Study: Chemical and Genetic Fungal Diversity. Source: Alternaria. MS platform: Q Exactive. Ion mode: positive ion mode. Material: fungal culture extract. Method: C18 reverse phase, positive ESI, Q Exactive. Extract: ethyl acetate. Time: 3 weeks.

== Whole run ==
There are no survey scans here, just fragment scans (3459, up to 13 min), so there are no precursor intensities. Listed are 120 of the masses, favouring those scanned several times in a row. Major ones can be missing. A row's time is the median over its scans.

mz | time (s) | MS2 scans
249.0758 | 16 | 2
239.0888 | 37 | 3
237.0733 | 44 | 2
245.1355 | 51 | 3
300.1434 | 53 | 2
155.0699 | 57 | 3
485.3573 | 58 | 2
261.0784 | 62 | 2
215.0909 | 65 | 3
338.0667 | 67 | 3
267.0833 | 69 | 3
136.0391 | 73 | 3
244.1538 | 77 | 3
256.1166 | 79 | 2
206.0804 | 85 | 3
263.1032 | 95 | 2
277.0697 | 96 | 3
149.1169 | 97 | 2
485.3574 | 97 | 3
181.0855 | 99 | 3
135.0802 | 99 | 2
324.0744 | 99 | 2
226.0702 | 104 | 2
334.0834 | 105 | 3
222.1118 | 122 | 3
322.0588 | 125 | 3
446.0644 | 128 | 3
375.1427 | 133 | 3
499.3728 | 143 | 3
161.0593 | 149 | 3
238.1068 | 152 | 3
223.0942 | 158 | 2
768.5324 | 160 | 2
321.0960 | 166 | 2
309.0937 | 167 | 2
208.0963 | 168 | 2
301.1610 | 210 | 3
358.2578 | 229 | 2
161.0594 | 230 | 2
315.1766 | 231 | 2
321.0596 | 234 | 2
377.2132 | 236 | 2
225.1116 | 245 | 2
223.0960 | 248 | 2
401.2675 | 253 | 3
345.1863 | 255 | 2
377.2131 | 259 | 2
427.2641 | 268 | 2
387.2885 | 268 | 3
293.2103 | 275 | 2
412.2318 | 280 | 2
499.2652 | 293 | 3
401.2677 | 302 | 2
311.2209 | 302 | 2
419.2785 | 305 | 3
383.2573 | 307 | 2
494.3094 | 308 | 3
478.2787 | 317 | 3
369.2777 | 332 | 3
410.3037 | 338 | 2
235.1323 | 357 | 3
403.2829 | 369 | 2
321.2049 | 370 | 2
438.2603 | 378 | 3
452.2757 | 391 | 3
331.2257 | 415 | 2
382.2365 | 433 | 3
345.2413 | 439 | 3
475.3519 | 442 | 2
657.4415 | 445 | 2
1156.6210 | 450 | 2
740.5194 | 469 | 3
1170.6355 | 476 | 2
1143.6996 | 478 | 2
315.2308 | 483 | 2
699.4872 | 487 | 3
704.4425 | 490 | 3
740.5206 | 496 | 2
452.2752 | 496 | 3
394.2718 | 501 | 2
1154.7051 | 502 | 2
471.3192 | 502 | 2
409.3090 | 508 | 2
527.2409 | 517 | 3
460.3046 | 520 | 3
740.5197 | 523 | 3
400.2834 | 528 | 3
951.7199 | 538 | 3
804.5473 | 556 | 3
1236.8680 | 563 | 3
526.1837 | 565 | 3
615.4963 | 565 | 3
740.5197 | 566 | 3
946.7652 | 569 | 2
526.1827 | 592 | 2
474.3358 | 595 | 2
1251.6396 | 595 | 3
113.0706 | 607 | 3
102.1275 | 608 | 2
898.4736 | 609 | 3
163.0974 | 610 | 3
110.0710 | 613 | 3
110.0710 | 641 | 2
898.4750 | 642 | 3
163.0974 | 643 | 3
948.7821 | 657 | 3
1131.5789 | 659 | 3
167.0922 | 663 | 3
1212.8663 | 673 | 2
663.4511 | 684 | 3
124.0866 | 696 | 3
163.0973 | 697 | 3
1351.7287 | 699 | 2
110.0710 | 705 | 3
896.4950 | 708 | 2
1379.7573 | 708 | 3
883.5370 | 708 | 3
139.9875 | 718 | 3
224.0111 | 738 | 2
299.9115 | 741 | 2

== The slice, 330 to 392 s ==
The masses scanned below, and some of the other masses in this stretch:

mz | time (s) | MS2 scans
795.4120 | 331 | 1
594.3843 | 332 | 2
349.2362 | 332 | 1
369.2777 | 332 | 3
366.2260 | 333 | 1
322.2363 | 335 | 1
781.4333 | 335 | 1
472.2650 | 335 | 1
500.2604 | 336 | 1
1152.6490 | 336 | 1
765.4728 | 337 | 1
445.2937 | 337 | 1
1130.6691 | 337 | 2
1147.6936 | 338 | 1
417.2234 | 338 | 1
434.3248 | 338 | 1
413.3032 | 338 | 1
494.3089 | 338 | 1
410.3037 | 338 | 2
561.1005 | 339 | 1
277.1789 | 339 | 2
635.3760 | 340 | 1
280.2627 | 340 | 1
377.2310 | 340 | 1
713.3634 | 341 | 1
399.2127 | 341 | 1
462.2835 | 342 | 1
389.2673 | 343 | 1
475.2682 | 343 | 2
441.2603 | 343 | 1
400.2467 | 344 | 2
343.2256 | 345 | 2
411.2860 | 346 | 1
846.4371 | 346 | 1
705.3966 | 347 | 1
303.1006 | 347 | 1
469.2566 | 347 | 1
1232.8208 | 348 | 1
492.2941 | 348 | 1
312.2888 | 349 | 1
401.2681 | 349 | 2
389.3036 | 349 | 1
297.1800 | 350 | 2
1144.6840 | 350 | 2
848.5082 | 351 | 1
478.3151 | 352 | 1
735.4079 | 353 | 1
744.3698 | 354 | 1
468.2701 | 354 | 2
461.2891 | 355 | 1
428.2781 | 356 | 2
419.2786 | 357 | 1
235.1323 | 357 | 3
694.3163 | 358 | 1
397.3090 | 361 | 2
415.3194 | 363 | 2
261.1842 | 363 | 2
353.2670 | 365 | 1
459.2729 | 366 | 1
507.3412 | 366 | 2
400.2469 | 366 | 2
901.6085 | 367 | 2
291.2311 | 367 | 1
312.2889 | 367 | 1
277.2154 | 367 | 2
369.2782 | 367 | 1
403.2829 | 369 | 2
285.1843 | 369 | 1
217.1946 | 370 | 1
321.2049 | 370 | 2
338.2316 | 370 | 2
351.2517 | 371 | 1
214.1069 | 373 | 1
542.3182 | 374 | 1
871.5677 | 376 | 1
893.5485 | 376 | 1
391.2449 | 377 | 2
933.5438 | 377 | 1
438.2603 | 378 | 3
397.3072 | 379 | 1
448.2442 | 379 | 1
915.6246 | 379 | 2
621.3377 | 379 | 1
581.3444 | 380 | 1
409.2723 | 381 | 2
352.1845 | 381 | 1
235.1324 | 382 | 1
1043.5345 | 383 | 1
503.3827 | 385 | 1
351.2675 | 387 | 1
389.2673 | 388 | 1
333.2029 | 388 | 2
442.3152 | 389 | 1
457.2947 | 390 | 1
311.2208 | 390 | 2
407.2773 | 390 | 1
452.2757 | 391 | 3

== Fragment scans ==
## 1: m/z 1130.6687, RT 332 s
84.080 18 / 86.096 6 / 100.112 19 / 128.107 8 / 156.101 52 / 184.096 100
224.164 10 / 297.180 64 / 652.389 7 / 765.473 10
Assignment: Low-mass fragments fit 156.101 C8H14NO2+, 128.107 C7H14NO+, 100.112 C6H14N+, 86.096 C5H12N+, 84.080 C5H10N+. Often a marker: 84.080 (lysine or pipecolate immonium); isomers are possible.

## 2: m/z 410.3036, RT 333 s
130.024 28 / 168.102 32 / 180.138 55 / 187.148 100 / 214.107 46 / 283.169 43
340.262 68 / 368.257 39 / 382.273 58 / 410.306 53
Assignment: Best ion formula, uncertain: C27H40NO2+. (p = 0.78).
Assigned peaks: 410.306: C27H40NO2+ (precursor) | 382.273: C25H36NO2+ (C2H4 lost) | 368.257: C24H34NO2+ (C3H6 lost) | 340.262: C23H34NO+ (C4H6O lost) | 283.169: C19H23O2+ | 187.148: C14H19+ | 180.138: C11H18NO+ | 168.102: C9H14NO2+

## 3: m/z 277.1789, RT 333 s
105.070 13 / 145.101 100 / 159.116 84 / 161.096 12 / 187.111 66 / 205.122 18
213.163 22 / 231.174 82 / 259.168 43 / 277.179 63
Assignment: Composition C17H25O3+; not identified further. (p = 0.99).
Assigned peaks: 277.179: C17H25O3+ (precursor) | 259.168: C17H23O2+ (H2O lost) | 231.174: C16H23O+ (CH2O2 lost) | 213.163: C16H21+ (CH2O2 + H2O lost) | 205.122: C13H17O2+ (C4H8O lost) | 187.111: C13H15O+ (C4H10O2 lost) | 161.096: C11H13O+ | 159.116: C12H15+ | 145.101: C11H13+ | 105.070: C8H9+

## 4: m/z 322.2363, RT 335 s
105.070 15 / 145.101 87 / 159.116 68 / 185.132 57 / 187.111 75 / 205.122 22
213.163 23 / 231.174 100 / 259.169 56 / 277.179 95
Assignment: Best ion formula, uncertain: C19H32NO3+. (p = 0.81).
Assigned peaks: 277.179: C17H25O3+ (C2H7N lost) | 259.169: C17H23O2+ | 231.174: C16H23O+ (C3H9NO2 lost) | 213.163: C16H21+ | 205.122: C13H17O2+ | 159.116: C12H15+ | 145.101: C11H13+ | 105.070: C8H9+

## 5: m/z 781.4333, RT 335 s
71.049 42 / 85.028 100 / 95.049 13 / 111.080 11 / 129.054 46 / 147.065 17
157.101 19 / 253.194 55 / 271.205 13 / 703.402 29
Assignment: C41H65O14+; most likely C41H64O14 as [M+H]+. No structure assigned. (p = 0.78). Class: Steroids and steroid derivatives.
Assigned peaks: 703.402: C39H59O11+ (C2H6O3 lost) | 271.205: C19H27O+ | 253.194: C19H25+ | 157.101: C12H13+ | 147.065: C6H11O4+ | 129.054: C6H9O3+ | 111.080: C7H11O+ | 95.049: C6H7O+ | 85.028: C4H5O2+ | 71.049: C4H7O+

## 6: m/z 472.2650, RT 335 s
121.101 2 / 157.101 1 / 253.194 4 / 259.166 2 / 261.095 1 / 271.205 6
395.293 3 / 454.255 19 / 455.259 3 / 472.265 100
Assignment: C25H39NNaO6+; most likely C25H39NO6 as [M+Na]+. No structure assigned. (p = 0.76).
Assigned peaks: 472.265: C25H39NNaO6+ (precursor) | 454.255: C25H37NNaO5+ (H2O lost) | 271.205: C19H27O+ | 259.166: C15H24NaO2+ | 253.194: C19H25+ | 157.101: C12H13+ | 121.101: C9H13+

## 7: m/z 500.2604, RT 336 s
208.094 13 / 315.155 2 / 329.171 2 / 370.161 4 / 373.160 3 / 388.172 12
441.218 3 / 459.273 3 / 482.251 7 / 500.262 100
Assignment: Composition C26H39NNaO7+; not identified further. Another ion of the same compound would help confirm this. (p = 0.94).
Assigned peaks: 500.262: C26H39NNaO7+ (precursor) | 482.251: C26H37NNaO6+ (H2O lost) | 388.172: C19H27NNaO6+ | 373.160: C19H26NaO6+ | 370.161: C19H25NNaO5+ | 329.171: C18H26NaO4+ | 315.155: C17H24NaO4+ | 208.094: C9H15NNaO3+

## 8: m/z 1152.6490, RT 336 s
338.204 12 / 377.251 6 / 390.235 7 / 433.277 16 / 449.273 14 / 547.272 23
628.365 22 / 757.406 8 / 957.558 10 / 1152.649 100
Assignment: Unknown.

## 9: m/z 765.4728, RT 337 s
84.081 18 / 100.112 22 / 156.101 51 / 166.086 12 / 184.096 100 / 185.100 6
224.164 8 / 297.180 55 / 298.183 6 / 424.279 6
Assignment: Low-mass fragments fit 156.101 C8H14NO2+, 100.112 C6H14N+, 84.081 C5H10N+. Often a marker: 84.081 (lysine or pipecolate immonium); isomers are possible.

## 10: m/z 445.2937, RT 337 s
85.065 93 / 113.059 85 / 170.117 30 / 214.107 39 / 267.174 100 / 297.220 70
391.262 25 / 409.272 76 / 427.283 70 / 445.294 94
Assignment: C27H41O5+; most likely C27H40O5 as [M+H]+. No structure assigned. (p = 0.86).
Assigned peaks: 445.294: C27H41O5+ (precursor) | 427.283: C27H39O4+ (H2O lost) | 409.272: C27H37O3+ (2 H2O lost) | 391.262: C27H35O2+ (3 H2O lost) | 297.220: C21H29O+ | 267.174: C19H23O+ | 113.059: C6H9O2+ | 85.065: C5H9O+

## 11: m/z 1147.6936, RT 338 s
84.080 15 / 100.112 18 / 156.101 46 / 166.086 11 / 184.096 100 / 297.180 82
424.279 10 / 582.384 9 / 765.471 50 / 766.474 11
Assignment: Low-mass fragments fit 156.101 C8H14NO2+, 100.112 C6H14N+, 84.080 C5H10N+. Often a marker: 84.080 (lysine or pipecolate immonium); isomers are possible.

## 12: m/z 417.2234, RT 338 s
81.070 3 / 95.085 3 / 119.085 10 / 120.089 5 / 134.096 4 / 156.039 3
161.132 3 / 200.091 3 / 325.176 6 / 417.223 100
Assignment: Best ion formula, uncertain: C22H34NaO6+. Another ion of the same compound would help confirm this. (p = 0.67).
Assigned peaks: 417.223: C22H34NaO6+ (precursor) | 325.176: C19H26NaO3+ (C3H8O3 lost) | 161.132: C12H17+ | 119.085: C9H11+ | 95.085: C7H11+ | 81.070: C6H9+

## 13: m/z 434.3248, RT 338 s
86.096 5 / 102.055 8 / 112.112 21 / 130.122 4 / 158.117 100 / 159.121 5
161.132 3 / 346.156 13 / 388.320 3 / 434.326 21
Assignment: Best ion formula, uncertain: C26H44NO4+. (p = 0.65).
Assigned peaks: 434.326: C26H44NO4+ (precursor) | 158.117: C8H16NO2+ | 130.122: C7H16NO+ | 112.112: C7H14N+ | 102.055: C4H8NO2+ | 86.096: C5H12N+

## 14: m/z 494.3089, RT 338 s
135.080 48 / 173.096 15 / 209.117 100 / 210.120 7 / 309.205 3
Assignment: Likely CCCCOCCOCC(O)COc1ccc(C(C)(C)c2ccc(OCC(O)CO)cc2)cc1 (C27H40O7, [M+NH4]+). (p = 0.78). Class: Benzene and substituted derivatives.
Candidates for C27H40O7 [M+NH4]+, with the chance of each: CCCCOCCOCC(O)COc1ccc(C(C)(C)c2ccc(OCC(O)CO)cc2)cc1, p=0.78 | other, p=0.22
Assigned peaks: 209.117: C12H17O3+ (piece *C(C)(C)c1ccc(OCC(O)CO)cc1) | 173.096: C12H13O+ | 135.080: C9H11O+

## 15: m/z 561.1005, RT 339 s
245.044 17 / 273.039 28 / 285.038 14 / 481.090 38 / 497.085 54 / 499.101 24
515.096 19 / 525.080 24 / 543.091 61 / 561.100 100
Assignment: Composition C29H21O12+; not identified further. (p = 0.99).
Assigned peaks: 561.100: C29H21O12+ (precursor) | 543.091: C29H19O11+ (H2O lost) | 525.080: C29H17O10+ (2 H2O lost) | 515.096: C28H19O10+ (CH2O2 lost) | 499.101: C28H19O9+ (CH2O3 lost) | 497.085: C28H17O9+ (CH2O2 + H2O lost) | 481.090: C28H17O8+ (CH4O4 lost) | 285.038: C15H9O6+ | 273.039: C14H9O6+ | 245.044: C13H9O5+

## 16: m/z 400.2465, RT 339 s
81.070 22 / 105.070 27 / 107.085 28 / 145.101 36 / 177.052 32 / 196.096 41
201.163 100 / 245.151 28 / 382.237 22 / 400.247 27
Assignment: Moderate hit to Altersetin, CC=CC=CC1C=CC2CC(C)CCC2C1(C)C(O)=C1C(=O)C(C(C)O)N=C1O; C24H33NO4 as [M+H]+. The formula is firmer than the structure. The isomer CC=CC=CC1C=CC2CC(C)CCC2C1(C)C(=O)c1c(O)[nH]c(C(C)O)c1O fits about as well. Compound class: Organoheterocyclic compounds > Pyrrolines.
Assigned peaks: 400.247: C24H34NO4+ (precursor) | 382.237: C24H32NO3+ (H2O lost) | 201.163: C15H21+ | 196.096: C10H14NO3+ | 145.101: C11H13+ | 107.085: C8H11+ | 105.070: C8H9+ | 81.070: C6H9+

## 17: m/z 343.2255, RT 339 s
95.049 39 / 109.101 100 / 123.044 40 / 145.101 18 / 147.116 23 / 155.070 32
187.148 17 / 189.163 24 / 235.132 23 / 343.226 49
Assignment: Composition C22H31O3+; not identified further. (p = 1.00). Class: Prenol lipids.
Assigned peaks: 343.226: C22H31O3+ (precursor) | 235.132: C14H19O3+ | 189.163: C14H21+ | 187.148: C14H19+ | 155.070: C8H11O3+ | 147.116: C11H15+ | 145.101: C11H13+ | 123.044: C7H7O2+ | 109.101: C8H13+ | 95.049: C6H7O+

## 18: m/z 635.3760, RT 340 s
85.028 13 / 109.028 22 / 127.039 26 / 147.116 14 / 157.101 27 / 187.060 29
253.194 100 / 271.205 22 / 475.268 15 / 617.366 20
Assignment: C35H55O10+; most likely C35H54O10 as [M+H]+. No structure assigned. (p = 0.98). Class: Steroids and steroid derivatives.
Assigned peaks: 617.366: C35H53O9+ (H2O lost) | 475.268: C27H39O7+ | 271.205: C19H27O+ | 253.194: C19H25+ | 187.060: C8H11O5+ | 157.101: C12H13+ | 147.116: C11H15+ | 127.039: C6H7O3+ | 109.028: C6H5O2+ | 85.028: C4H5O2+

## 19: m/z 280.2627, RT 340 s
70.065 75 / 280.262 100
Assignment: Composition C18H34NO+; not identified further. (p = 0.99).
Assigned peaks: 280.262: C18H34NO+ (precursor) | 70.065: C4H8N+

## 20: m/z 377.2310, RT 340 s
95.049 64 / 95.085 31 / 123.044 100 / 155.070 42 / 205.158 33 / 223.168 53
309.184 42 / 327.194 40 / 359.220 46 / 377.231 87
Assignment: Composition C22H33O5+; not identified further. (p = 1.00). Class: Prenol lipids.
Assigned peaks: 377.231: C22H33O5+ (precursor) | 359.220: C22H31O4+ (H2O lost) | 327.194: C21H27O3+ | 309.184: C21H25O2+ | 223.168: C14H23O2+ | 205.158: C14H21O+ | 155.070: C8H11O3+ | 123.044: C7H7O2+ | 95.085: C7H11+ | 95.049: C6H7O+

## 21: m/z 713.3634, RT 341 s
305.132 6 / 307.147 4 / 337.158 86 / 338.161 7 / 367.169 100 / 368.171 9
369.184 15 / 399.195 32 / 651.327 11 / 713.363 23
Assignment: Unknown.

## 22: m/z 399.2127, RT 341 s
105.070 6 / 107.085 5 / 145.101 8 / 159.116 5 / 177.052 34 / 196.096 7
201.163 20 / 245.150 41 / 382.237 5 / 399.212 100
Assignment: C22H32NaO5+; most likely C22H32O5 as [M+Na]+. No structure assigned. This scan alone may not settle the call. (p = 0.86).
Assigned peaks: 399.212: C22H32NaO5+ (precursor) | 245.150: C14H22NaO2+ | 201.163: C15H21+ | 177.052: C8H10NaO3+ | 159.116: C12H15+ | 145.101: C11H13+ | 107.085: C8H11+ | 105.070: C8H9+

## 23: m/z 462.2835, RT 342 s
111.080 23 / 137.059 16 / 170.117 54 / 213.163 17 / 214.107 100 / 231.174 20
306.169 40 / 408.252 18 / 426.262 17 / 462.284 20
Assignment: Composition C26H40NO6+; not identified further. (p = 1.00).
Assigned peaks: 462.284: C26H40NO6+ (precursor) | 426.262: C26H36NO4+ (2 H2O lost) | 408.252: C26H34NO3+ (3 H2O lost) | 306.169: C17H24NO4+ | 231.174: C16H23O+ | 214.107: C10H16NO4+ | 213.163: C16H21+ | 170.117: C9H16NO2+ | 137.059: C8H9O2+ | 111.080: C7H11O+

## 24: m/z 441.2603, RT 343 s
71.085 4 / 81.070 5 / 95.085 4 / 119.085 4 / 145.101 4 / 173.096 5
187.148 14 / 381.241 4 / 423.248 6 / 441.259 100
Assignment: C25H38NaO5+; most likely C25H38O5 as [M+Na]+. No structure assigned. (p = 0.95).
Assigned peaks: 441.259: C25H38NaO5+ (precursor) | 423.248: C25H36NaO4+ (H2O lost) | 381.241: C25H33O3+ | 187.148: C14H19+ | 173.096: C12H13O+ | 145.101: C11H13+ | 119.085: C9H11+ | 95.085: C7H11+ | 81.070: C6H9+ | 71.085: C5H11+

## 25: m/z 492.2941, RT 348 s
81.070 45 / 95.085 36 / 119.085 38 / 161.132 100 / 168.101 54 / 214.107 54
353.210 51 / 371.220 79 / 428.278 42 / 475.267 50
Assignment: Composition C27H42NO7+; not identified further. (p = 0.99).
Assigned peaks: 475.267: C27H39O7+ (NH3 lost) | 428.278: C26H38NO4+ (CH2O2 + H2O lost) | 371.220: C23H31O4+ | 214.107: C10H16NO4+ | 168.101: C9H14NO2+ | 161.132: C12H17+ | 119.085: C9H11+ | 95.085: C7H11+ | 81.070: C6H9+

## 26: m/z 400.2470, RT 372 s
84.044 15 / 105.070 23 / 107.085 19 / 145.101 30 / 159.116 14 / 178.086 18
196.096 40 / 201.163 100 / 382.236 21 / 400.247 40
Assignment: Formula C24H33NO4, ion [M+H]+. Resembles Altersetin (CC=CC=CC1C=CC2CC(C)CCC2C1(C)C(O)=C1C(=O)C(C(C)O)N=C1O) but not peak for peak; possibly an isomer. Ambiguous: CC=CC=CC1C=CC2CC(C)CCC2C1(C)C(=O)c1c(O)[nH]c(C(C)O)c1O fits too. Compound class: Organoheterocyclic compounds / Pyrrolines.
Assigned peaks: 400.247: C24H34NO4+ (precursor) | 382.236: C24H32NO3+ (H2O lost) | 201.163: C15H21+ | 196.096: C10H14NO3+ | 178.086: C10H12NO2+ | 159.116: C12H15+ | 145.101: C11H13+ | 107.085: C8H11+ | 105.070: C8H9+ | 84.044: C4H6NO+

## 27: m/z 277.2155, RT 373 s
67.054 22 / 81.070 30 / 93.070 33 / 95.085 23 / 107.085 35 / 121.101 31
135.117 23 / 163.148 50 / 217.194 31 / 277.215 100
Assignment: Composition C18H29O2+; not identified further. (p = 1.00).
Assigned peaks: 277.215: C18H29O2+ (precursor) | 217.194: C16H25+ (C2H4O2 lost) | 163.148: C12H19+ | 135.117: C10H15+ | 121.101: C9H13+ | 107.085: C8H11+ | 95.085: C7H11+ | 93.070: C7H9+ | 81.070: C6H9+ | 67.054: C5H7+

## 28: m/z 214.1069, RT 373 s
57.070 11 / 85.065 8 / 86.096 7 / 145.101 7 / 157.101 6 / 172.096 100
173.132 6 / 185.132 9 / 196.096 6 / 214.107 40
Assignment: Composition C10H16NO4+; not identified further. (p = 1.00).
Assigned peaks: 214.107: C10H16NO4+ (precursor) | 196.096: C10H14NO3+ (H2O lost) | 172.096: C8H14NO3+ (C2H2O lost) | 86.096: C5H12N+ | 85.065: C5H9O+ | 57.070: C4H9+

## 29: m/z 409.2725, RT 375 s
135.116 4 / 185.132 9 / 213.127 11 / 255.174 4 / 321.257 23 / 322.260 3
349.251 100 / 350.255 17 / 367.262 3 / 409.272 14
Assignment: Composition C27H37O3+; not identified further. (p = 0.96).
Assigned peaks: 409.272: C27H37O3+ (precursor) | 349.251: C25H33O+ (C2H4O2 lost) | 321.257: C24H33+ (C3H4O3 lost) | 213.127: C15H17O+ | 185.132: C14H17+

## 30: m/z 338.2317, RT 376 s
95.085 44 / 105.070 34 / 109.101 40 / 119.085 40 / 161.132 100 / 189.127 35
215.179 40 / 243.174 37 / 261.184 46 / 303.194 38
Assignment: C19H32NO4+; most likely C19H28O4 as [M+NH4]+. No structure assigned. (p = 0.96).
Assigned peaks: 303.194: C19H27O3+ (H2O + NH3 lost) | 261.184: C17H25O2+ (C2H7NO2 lost) | 243.174: C17H23O+ | 215.179: C16H23+ | 189.127: C13H17O+ | 161.132: C12H17+ | 119.085: C9H11+ | 109.101: C8H13+ | 105.070: C8H9+ | 95.085: C7H11+

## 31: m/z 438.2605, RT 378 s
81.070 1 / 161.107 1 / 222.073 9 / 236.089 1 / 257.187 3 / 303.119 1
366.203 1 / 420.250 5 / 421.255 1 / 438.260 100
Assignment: C25H37NNaO4+; most likely C25H37NO4 as [M+Na]+. No structure assigned. (p = 0.99).
Candidates for C25H37NO4 [M+Na]+, with the chance of each: CC=C(C)C1C=CC2CC(C)CC(C)C2C1C(O)=C1C(=O)NC(CC(C)(C)O)C1=O, p=0.34 | CC1CC(C)C2C(C=CC(C3(C)OC3C)C2C(=O)C2=C(O)C(C(C)C)N(C)C2=O)C1, p=0.12 | other, p=0.54
Assigned peaks: 438.260: C25H37NNaO4+ (precursor) | 420.250: C25H35NNaO3+ (H2O lost) | 366.203: C21H29NNaO3+ (C4H8O lost) | 257.187: C16H26NaO+ | 236.089: C10H15NNaO4+ | 222.073: C9H13NNaO4+ | 81.070: C6H9+

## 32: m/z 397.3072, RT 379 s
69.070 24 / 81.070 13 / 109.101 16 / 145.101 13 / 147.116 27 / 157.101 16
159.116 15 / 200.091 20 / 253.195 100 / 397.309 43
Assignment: Composition C27H41O2+; not identified further. (p = 1.00).
Assigned peaks: 397.309: C27H41O2+ (precursor) | 253.195: C19H25+ | 159.116: C12H15+ | 157.101: C12H13+ | 147.116: C11H15+ | 145.101: C11H13+ | 109.101: C8H13+ | 81.070: C6H9+ | 69.070: C5H9+

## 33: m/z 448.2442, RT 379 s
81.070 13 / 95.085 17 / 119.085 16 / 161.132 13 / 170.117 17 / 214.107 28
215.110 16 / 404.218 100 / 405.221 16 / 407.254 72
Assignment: Best ion formula, uncertain: C26H35NNaO4+. Another ion of the same compound would help confirm this. (p = 0.58).
Assigned peaks: 404.218: C24H31NNaO3+ (C2H4O lost) | 214.107: C10H16NO4+ | 170.117: C9H16NO2+ | 161.132: C12H17+ | 119.085: C9H11+ | 95.085: C7H11+ | 81.070: C6H9+

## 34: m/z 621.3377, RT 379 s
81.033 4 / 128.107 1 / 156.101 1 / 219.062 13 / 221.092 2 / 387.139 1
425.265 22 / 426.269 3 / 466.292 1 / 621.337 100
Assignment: Low-mass fragments fit 156.101 C8H14NO2+, 128.107 C7H14NO+, 81.033 C5H5O+.

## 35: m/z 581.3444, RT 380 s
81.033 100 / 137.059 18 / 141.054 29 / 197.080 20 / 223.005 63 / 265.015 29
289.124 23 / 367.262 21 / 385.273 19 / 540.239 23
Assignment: Best ion formula, uncertain: C35H49O7+. The call may need more than this one scan. (p = 0.75).
Assigned peaks: 385.273: C25H37O3+ | 367.262: C25H35O2+ | 197.080: C10H13O4+ | 141.054: C7H9O3+ | 137.059: C8H9O2+ | 81.033: C5H5O+

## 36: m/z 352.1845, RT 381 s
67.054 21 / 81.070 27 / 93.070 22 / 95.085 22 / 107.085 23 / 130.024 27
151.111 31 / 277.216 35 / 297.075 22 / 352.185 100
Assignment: Low-mass fragments fit 151.111 C10H15O+, 107.085 C8H11+, 95.085 C7H11+, 93.070 C7H9+, 81.070 C6H9+, 67.054 C5H7+.

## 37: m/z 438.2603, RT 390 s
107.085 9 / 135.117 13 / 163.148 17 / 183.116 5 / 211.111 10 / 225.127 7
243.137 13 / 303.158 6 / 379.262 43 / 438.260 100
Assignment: Low-mass fragments fit 163.148 C12H19+, 135.117 C10H15+, 107.085 C8H11+.

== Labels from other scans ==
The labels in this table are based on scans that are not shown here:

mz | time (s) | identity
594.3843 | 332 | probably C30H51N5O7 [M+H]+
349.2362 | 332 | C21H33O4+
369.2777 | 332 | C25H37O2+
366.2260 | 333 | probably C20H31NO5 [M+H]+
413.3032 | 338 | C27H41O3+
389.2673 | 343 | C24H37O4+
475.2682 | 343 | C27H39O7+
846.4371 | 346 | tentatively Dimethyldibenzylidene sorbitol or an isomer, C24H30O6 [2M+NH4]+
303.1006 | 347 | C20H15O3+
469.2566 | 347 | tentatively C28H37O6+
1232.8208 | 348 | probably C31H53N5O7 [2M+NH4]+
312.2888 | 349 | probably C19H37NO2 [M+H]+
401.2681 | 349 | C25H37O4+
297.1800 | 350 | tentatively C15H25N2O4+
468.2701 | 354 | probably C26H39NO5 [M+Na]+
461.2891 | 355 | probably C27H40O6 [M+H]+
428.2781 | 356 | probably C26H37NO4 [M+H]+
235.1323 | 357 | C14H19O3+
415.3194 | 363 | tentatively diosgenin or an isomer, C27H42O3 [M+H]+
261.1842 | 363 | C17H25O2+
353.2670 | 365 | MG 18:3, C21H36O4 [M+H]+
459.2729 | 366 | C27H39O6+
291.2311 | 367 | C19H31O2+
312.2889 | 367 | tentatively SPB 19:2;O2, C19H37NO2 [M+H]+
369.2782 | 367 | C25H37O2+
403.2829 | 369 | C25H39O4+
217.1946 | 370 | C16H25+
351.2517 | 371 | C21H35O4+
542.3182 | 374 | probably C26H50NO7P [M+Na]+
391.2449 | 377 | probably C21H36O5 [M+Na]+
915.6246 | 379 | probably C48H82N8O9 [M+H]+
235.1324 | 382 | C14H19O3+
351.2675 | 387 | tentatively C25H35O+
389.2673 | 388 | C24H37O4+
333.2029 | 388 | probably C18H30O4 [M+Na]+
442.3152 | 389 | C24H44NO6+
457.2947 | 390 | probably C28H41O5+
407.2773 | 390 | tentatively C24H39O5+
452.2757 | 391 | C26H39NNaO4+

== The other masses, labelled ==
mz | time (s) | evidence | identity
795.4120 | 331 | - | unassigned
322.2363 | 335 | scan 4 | tentatively C19H32NO3+
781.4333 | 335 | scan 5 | probably C41H64O14 [M+H]+
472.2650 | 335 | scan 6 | probably C25H39NO6 [M+Na]+
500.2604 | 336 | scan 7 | probably C26H39NNaO7+
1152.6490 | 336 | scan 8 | unassigned
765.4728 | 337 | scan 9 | unassigned
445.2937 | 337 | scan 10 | probably C27H40O5 [M+H]+
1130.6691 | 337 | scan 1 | unassigned
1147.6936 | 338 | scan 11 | unassigned
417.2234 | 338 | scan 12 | tentatively C22H34NaO6+
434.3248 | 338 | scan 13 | tentatively C26H44NO4+
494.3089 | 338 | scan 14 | likely CCCCOCCOCC(O)COc1ccc(C(C)(C)c2ccc(OCC(O)CO)cc2)cc1, C27H40O7 [M+NH4]+, usually a lab contaminant
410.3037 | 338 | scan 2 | tentatively C27H40NO2+
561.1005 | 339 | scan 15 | C29H21O12+
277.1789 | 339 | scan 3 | C17H25O3+
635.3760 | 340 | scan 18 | probably C35H54O10 [M+H]+
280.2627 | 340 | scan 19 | C18H34NO+
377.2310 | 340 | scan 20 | C22H33O5+
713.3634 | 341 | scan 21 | unassigned
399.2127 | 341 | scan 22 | probably C22H32O5 [M+Na]+
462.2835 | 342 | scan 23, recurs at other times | C26H40NO6+ (perhaps background, or a peak's tail)
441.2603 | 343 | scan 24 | probably C25H38O5 [M+Na]+
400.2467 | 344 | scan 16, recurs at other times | tentatively Altersetin or an isomer, C24H33NO4 [M+H]+ (perhaps background, or a peak's tail)
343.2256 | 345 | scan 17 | C22H31O3+
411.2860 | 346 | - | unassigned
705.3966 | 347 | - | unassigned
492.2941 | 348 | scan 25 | C27H42NO7+
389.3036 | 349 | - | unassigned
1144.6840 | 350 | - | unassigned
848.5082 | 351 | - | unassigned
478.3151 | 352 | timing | probably [M+NH4]+ of the molecule that gives 461.2891 (C27H40O6)
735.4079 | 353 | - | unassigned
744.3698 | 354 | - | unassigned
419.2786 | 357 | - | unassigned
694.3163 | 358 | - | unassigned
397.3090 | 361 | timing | probably [M+H-H2O]+ of the molecule that gives 415.3194 (tentatively diosgenin or an isomer)
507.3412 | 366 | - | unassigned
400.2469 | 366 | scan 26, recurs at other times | tentatively Altersetin or an isomer, C24H33NO4 [M+H]+ (perhaps background, or a peak's tail)
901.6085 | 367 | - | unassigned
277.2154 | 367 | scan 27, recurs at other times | C18H29O2+ (perhaps background, or a peak's tail)
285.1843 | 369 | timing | probably [M+H-2H2O]+ of the molecule that gives 338.2316 (C19H28O4)
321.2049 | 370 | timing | probably [M+H]+ of the molecule that gives 338.2316 (C19H28O4)
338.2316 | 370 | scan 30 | probably C19H28O4 [M+NH4]+
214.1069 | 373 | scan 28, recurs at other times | C10H16NO4+ (perhaps background, or a peak's tail)
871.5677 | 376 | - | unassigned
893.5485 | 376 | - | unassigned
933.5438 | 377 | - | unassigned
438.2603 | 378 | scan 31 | probably C25H37NO4 [M+Na]+
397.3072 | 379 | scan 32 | C27H41O2+
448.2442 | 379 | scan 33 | tentatively C26H35NNaO4+
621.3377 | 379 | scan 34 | unassigned
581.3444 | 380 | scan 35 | tentatively C35H49O7+
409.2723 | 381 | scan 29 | C27H37O3+
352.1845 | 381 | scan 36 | unassigned
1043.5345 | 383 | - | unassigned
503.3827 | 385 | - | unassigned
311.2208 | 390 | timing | probably [M+H]+ of the molecule that gives 333.2029 (C18H30O4)

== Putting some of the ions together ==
- At 355 s, 2 masses probably come from one molecule, C27H40O6: 461.2891 [M+H]+ and 478.3151 [M+NH4]+.
- At 363 s, 2 masses probably come from one molecule, tentatively diosgenin or an isomer (C27H42O3): 415.3194 [M+H]+ and 397.3090 [M+H-H2O]+.
- At 370 s, 3 masses probably come from one molecule, C19H28O4: 338.2316 [M+NH4]+, 321.2049 [M+H]+ and 285.1843 [M+H-2H2O]+.
- At 388 s, 2 masses probably come from one molecule, C18H30O4: 333.2029 [M+Na]+ and 311.2208 [M+H]+.